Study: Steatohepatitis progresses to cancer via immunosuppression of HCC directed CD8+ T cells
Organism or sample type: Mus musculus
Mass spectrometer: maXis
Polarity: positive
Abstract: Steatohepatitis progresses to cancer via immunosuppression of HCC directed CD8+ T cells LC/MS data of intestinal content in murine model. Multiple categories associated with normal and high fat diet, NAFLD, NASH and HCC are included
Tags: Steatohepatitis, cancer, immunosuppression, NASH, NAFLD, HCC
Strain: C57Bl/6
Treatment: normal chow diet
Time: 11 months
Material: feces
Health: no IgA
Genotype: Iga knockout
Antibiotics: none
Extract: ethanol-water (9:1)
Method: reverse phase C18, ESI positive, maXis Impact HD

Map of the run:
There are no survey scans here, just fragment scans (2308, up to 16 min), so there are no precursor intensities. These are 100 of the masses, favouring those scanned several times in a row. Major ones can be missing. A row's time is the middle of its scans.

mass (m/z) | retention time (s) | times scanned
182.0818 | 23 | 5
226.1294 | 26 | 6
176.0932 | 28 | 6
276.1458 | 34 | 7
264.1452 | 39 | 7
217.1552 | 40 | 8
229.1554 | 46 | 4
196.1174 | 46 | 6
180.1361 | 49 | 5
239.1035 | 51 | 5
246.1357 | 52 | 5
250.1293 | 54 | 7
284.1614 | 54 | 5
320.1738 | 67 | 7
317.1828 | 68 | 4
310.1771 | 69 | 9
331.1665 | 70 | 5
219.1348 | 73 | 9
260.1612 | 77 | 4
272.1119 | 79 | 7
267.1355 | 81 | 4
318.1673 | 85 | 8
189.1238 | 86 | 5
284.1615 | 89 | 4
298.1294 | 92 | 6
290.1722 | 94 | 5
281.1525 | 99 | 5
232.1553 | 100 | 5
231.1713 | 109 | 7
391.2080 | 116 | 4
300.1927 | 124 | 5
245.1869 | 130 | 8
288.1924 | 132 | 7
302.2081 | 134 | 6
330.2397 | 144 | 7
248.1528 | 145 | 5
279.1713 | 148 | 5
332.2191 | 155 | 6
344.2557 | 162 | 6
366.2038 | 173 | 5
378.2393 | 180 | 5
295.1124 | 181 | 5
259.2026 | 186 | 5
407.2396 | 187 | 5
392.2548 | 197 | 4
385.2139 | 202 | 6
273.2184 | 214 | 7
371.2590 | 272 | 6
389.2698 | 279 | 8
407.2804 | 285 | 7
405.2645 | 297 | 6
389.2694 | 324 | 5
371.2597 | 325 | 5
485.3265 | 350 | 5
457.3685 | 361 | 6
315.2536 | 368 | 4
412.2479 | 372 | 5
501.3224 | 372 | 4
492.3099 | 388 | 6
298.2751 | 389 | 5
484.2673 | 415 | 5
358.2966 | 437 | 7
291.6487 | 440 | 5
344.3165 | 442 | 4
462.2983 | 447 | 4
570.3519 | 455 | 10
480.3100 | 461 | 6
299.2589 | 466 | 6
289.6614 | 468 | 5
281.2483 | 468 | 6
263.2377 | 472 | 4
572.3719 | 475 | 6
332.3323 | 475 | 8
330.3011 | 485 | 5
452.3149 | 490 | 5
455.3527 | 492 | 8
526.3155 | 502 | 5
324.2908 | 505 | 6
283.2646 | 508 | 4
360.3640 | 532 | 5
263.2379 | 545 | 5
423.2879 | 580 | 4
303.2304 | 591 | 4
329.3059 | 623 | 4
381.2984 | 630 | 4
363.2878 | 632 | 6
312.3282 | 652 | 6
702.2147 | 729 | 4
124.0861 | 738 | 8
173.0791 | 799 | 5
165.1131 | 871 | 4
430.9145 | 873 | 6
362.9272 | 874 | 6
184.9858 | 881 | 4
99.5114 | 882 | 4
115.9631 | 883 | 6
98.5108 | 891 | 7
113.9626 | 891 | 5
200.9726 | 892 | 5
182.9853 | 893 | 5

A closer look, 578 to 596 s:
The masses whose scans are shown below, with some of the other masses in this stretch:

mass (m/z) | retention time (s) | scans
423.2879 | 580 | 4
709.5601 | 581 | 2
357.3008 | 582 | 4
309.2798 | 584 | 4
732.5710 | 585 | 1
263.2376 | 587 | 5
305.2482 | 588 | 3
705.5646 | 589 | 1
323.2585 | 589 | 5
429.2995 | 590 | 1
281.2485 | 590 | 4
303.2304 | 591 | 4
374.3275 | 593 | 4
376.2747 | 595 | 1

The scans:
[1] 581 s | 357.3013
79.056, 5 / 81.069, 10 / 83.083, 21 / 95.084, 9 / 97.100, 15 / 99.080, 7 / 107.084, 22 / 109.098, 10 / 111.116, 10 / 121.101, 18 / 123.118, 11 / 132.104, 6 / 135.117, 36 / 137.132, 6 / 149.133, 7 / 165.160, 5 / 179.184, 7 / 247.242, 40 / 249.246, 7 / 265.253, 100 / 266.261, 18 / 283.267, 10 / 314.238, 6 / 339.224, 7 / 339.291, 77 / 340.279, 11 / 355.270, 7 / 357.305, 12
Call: The ion is C21H41O4+. This scan alone may not settle the call. Estimated probability 0.97.
Peak assignments:
81.069 C6H9+
97.100 C7H13+
99.080 C6H11O+
111.116 C8H15+
121.101 C9H13+
135.117 C10H15+
137.132 C10H17+
247.242 C18H31+
265.253 C18H33O+ (loss of C3H8O3)

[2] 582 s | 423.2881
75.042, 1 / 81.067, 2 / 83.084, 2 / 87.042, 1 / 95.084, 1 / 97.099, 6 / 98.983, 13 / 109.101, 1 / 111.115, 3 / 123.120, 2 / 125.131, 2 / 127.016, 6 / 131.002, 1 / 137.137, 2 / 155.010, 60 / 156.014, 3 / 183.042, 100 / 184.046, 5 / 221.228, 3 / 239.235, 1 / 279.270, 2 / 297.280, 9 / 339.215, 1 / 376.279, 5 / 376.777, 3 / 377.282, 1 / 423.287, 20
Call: C21H44O6P+; most likely C21H43O6P as [M+H]+. No structure assigned. This scan alone may not settle the call. Estimated probability 0.72.
Peak assignments:
127.016 C2H8O4P+
155.010 C3H8O5P+
183.042 C5H12O5P+
297.280 C19H37O2+ (loss of C2H7O4P)
423.287 C21H44O6P+ (precursor)

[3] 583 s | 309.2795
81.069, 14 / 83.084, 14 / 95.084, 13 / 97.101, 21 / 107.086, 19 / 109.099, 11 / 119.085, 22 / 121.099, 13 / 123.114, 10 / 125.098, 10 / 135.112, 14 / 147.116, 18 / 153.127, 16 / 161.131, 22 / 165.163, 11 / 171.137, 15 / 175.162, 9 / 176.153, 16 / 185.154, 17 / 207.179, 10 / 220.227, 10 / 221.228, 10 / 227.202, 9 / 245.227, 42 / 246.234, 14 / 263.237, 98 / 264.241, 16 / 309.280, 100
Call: A weak lead: FA 18:2 ethyl ester, C20H36O2, [M+H]+. Estimated probability 0.61.
Peak assignments:
97.101 C7H13+
107.086 C8H11+
119.085 C9H11+
147.116 C11H15+
153.127 C10H17O+ (loss of C10H20O)
161.131 C12H17+
165.163 C12H21+ (loss of C8H16O2)
171.137 C10H19O2+ (loss of C10H18)
185.154 C11H21O2+ (loss of C9H16)
245.227 C18H29+
246.234 C18H30+•
263.237 C18H31O+ (loss of C2H6O)
309.280 C20H37O2+ (precursor)

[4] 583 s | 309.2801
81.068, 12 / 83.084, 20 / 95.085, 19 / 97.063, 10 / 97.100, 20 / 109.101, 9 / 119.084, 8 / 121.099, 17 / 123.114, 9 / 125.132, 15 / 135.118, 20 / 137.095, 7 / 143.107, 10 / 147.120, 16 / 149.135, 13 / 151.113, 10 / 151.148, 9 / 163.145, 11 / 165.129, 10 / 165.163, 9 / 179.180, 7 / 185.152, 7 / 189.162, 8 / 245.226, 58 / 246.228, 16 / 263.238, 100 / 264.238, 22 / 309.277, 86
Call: The ion is C20H37O2+. This scan alone may not settle the call. Estimated probability 0.95.
Peak assignments:
95.085 C7H11+
97.100 C7H13+
109.101 C8H13+
119.084 C9H11+
125.132 C9H17+ (loss of C11H20O2)
135.118 C10H15+ (loss of C10H22O2)
143.107 C8H15O2+ (loss of C12H22)
151.148 C11H19+ (loss of C9H18O2)
165.163 C12H21+ (loss of C8H16O2)
179.180 C13H23+ (loss of C7H14O2)
245.226 C18H29+
263.238 C18H31O+ (loss of C2H6O)
309.277 C20H37O2+ (precursor)

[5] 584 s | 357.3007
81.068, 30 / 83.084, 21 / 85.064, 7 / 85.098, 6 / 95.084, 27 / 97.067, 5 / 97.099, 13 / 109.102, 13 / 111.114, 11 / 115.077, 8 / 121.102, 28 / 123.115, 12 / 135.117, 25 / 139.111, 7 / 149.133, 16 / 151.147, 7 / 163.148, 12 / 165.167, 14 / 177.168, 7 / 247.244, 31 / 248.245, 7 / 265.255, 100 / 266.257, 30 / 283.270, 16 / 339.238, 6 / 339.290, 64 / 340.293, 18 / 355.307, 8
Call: The ion is C21H41O4+. This scan alone may not settle the call.

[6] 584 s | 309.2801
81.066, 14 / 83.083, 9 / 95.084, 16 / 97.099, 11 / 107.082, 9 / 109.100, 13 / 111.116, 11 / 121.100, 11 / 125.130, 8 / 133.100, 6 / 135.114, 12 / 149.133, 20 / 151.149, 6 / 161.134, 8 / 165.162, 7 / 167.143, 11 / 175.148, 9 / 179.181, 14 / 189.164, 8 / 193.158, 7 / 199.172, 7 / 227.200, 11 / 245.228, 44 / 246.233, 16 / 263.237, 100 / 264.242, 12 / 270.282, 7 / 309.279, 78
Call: A weak lead: FA 18:2 ethyl ester, C20H36O2, [M+H]+. This scan alone may not settle the call. Estimated probability 0.63.
Peak assignments:
111.116 C8H15+ (loss of C12H22O2)
149.133 C11H17+ (loss of C9H20O2)
167.143 C11H19O+ (loss of C9H18O)
193.158 C13H21O+ (loss of C7H16O)
227.200 C14H27O2+ (loss of C6H10)
263.237 C18H31O+ (loss of C2H6O)
309.279 C20H37O2+ (precursor)

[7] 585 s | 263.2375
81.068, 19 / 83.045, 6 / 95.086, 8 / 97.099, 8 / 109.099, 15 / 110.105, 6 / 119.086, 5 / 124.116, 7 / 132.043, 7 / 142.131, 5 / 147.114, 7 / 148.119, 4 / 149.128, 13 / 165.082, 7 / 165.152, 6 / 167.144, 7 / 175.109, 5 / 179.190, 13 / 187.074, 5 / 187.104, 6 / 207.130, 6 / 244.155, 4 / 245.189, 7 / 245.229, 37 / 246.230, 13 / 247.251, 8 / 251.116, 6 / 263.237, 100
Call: The ion is C18H31O+. May be an in-source fragment.

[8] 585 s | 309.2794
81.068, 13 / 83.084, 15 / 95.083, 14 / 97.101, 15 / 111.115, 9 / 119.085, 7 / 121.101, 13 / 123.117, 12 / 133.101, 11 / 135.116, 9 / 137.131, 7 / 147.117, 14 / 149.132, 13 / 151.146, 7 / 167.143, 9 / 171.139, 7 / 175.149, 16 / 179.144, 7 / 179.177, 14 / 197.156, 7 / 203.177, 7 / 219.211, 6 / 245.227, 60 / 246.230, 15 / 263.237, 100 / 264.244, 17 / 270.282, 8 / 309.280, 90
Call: The ion is C20H37O2+. Estimated probability 1.00. Likely class: Fatty Acyls.
Peak assignments:
97.101 C7H13+
119.085 C9H11+
121.101 C9H13+ (loss of C11H24O2)
123.117 C9H15+ (loss of C11H22O2)
133.101 C10H13+
135.116 C10H15+ (loss of C10H22O2)
147.117 C11H15+
149.132 C11H17+ (loss of C9H20O2)
167.143 C11H19O+ (loss of C9H18O)
219.211 C16H27+ (loss of C4H10O2)
245.227 C18H29+
263.237 C18H31O+ (loss of C2H6O)
309.280 C20H37O2+ (precursor)

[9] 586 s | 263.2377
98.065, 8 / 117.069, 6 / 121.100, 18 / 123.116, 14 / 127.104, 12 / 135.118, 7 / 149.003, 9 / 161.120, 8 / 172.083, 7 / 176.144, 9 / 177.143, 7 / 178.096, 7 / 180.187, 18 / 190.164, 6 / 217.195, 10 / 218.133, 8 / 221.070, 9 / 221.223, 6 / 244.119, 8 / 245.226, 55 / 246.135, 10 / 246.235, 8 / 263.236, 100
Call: Tentative composition C18H31O+. May be an in-source fragment.

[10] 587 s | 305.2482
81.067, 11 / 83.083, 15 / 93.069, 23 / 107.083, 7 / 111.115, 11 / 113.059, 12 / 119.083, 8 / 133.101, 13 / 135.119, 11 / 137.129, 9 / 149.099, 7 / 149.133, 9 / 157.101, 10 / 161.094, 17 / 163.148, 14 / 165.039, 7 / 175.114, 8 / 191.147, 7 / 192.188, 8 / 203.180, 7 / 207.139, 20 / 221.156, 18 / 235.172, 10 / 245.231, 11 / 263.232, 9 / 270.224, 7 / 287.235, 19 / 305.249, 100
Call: The ion is C20H33O2+.

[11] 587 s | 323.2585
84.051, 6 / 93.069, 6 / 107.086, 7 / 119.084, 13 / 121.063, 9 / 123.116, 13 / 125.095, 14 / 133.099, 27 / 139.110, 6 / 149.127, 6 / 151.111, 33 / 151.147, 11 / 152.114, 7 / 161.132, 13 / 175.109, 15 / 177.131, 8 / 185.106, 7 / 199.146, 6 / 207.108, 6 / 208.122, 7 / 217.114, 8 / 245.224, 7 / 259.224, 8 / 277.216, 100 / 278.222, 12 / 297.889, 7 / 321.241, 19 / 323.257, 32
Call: C20H35O3+; most likely C20H34O3 as [M+H]+. No structure assigned. Estimated probability 0.73.
Peak assignments:
93.069 C7H9+
107.086 C8H11+
123.116 C9H15+
125.095 C8H13O+ (loss of C12H22O2)
151.111 C10H15O+ (loss of C10H20O2)
161.132 C12H17+ (loss of C8H18O3)
277.216 C18H29O2+ (loss of C2H6O)
323.257 C20H35O3+ (precursor)
Candidates for C20H34O3 [M+H]+, with the chance of each:
Darutigenol, CC1(C(O)CO)C=C2CCC3C(C)(C)C(O)CCC3(C)C2CC1 (8%)
ethyl 2-acetyl-2-butyl-4,9-dimethyldeca-4,9-dienoate, C=C(C)CCCC=C(C)CC(CCCC)(C(C)=O)C(=O)OCC (3%)
none of these (89%)

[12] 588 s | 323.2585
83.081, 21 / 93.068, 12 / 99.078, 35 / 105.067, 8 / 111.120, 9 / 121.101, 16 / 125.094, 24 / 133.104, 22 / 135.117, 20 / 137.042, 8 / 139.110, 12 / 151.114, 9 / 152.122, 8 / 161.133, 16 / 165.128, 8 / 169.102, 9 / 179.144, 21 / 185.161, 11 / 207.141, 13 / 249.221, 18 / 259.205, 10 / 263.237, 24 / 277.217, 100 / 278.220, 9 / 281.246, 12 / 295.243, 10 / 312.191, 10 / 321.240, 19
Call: C20H35O3+; most likely C20H34O3 as [M+H]+. No structure assigned. Estimated probability 0.79.
Peak assignments:
121.101 C9H13+
135.117 C10H15+ (loss of C10H20O3)
165.128 C11H17O+ (loss of C9H18O2)
179.144 C12H19O+ (loss of C8H16O2)
249.221 C17H29O+ (loss of C3H6O2)
259.205 C18H27O+
263.237 C18H31O+ (loss of C2H4O2)
277.217 C18H29O2+ (loss of C2H6O)
281.246 C18H33O2+ (loss of C2H2O)

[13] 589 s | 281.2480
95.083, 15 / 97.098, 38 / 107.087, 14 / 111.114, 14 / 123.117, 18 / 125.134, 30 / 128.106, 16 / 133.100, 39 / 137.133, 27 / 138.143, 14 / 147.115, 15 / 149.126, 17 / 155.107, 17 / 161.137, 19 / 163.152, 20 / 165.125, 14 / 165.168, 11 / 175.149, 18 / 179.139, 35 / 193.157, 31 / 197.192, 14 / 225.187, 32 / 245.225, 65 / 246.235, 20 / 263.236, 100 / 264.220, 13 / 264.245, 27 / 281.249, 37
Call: The ion is C18H33O2+.

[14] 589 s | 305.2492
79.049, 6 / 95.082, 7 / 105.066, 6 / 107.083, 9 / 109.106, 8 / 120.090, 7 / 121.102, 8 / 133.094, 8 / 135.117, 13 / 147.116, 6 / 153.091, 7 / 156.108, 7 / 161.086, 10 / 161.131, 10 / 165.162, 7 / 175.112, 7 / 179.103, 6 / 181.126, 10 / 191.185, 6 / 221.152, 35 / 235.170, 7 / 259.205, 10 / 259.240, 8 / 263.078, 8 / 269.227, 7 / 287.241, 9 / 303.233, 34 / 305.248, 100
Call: The ion is C20H33O2+.

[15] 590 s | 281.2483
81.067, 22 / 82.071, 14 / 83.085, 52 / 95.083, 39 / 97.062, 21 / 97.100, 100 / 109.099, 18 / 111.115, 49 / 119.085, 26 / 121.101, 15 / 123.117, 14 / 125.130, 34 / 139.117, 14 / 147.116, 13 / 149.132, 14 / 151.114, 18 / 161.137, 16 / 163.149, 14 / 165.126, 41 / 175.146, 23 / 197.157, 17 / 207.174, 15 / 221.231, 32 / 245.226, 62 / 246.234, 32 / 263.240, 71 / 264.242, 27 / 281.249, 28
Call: The ion is C18H33O2+. This scan alone may not settle the call.

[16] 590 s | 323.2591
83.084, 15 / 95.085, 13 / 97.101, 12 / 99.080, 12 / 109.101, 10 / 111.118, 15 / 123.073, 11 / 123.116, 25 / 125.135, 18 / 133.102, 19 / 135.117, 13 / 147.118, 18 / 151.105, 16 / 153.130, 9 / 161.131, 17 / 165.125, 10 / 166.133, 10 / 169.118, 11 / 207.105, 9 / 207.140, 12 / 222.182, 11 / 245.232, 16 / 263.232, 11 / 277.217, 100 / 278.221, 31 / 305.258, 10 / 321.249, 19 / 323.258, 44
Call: The ion is C20H35O3+.

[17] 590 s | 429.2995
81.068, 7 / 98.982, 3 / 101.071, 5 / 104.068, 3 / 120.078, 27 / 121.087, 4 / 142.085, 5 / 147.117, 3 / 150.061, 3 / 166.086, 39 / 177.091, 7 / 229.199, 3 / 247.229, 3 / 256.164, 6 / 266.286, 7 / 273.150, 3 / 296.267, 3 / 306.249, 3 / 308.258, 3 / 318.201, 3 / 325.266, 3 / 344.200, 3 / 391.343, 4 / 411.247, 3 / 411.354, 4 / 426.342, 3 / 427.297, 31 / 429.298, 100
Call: Tentative composition C25H42NaO4+. This ion alone may not settle the call.

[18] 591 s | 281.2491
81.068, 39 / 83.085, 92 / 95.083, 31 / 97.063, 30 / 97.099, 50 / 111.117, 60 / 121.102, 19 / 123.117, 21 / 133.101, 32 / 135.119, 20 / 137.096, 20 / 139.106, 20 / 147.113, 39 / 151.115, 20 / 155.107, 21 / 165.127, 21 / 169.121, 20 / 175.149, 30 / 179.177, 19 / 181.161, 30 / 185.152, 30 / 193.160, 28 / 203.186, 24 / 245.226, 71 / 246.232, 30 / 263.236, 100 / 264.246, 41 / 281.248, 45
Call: The ion is C18H33O2+. This scan alone may not settle the call.

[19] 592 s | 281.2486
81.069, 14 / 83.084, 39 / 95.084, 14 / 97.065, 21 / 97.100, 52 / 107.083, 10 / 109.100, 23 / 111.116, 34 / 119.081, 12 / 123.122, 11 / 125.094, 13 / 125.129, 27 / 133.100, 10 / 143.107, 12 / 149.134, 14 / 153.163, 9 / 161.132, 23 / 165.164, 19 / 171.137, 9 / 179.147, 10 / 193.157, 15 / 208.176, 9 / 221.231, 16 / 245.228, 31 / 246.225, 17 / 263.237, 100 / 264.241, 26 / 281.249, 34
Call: The ion is C18H33O2+. This scan alone may not settle the call.

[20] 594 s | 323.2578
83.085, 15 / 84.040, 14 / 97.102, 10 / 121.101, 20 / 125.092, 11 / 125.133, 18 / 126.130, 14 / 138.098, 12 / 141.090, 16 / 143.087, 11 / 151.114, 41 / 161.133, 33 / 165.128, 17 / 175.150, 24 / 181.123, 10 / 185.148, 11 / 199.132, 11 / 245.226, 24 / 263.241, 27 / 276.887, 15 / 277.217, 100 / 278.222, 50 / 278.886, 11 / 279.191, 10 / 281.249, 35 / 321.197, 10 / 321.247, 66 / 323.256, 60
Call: Tentative composition C20H35O3+.

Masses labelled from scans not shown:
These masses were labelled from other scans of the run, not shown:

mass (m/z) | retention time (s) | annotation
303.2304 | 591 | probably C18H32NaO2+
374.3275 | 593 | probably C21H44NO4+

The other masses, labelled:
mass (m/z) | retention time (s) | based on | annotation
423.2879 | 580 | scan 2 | probably C21H43O6P [M+H]+
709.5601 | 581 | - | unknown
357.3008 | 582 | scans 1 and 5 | probably C21H41O4+
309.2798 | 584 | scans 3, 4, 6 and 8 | tentatively FA 18:2 ethyl ester, C20H36O2 [M+H]+
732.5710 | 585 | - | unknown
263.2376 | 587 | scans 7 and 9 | probably C18H31O+
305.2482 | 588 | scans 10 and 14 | probably C20H33O2+
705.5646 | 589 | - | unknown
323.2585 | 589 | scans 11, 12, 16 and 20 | probably C20H34O3 [M+H]+
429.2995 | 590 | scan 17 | tentatively C25H42NaO4+
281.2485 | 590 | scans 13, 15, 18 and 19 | probably C18H33O2+
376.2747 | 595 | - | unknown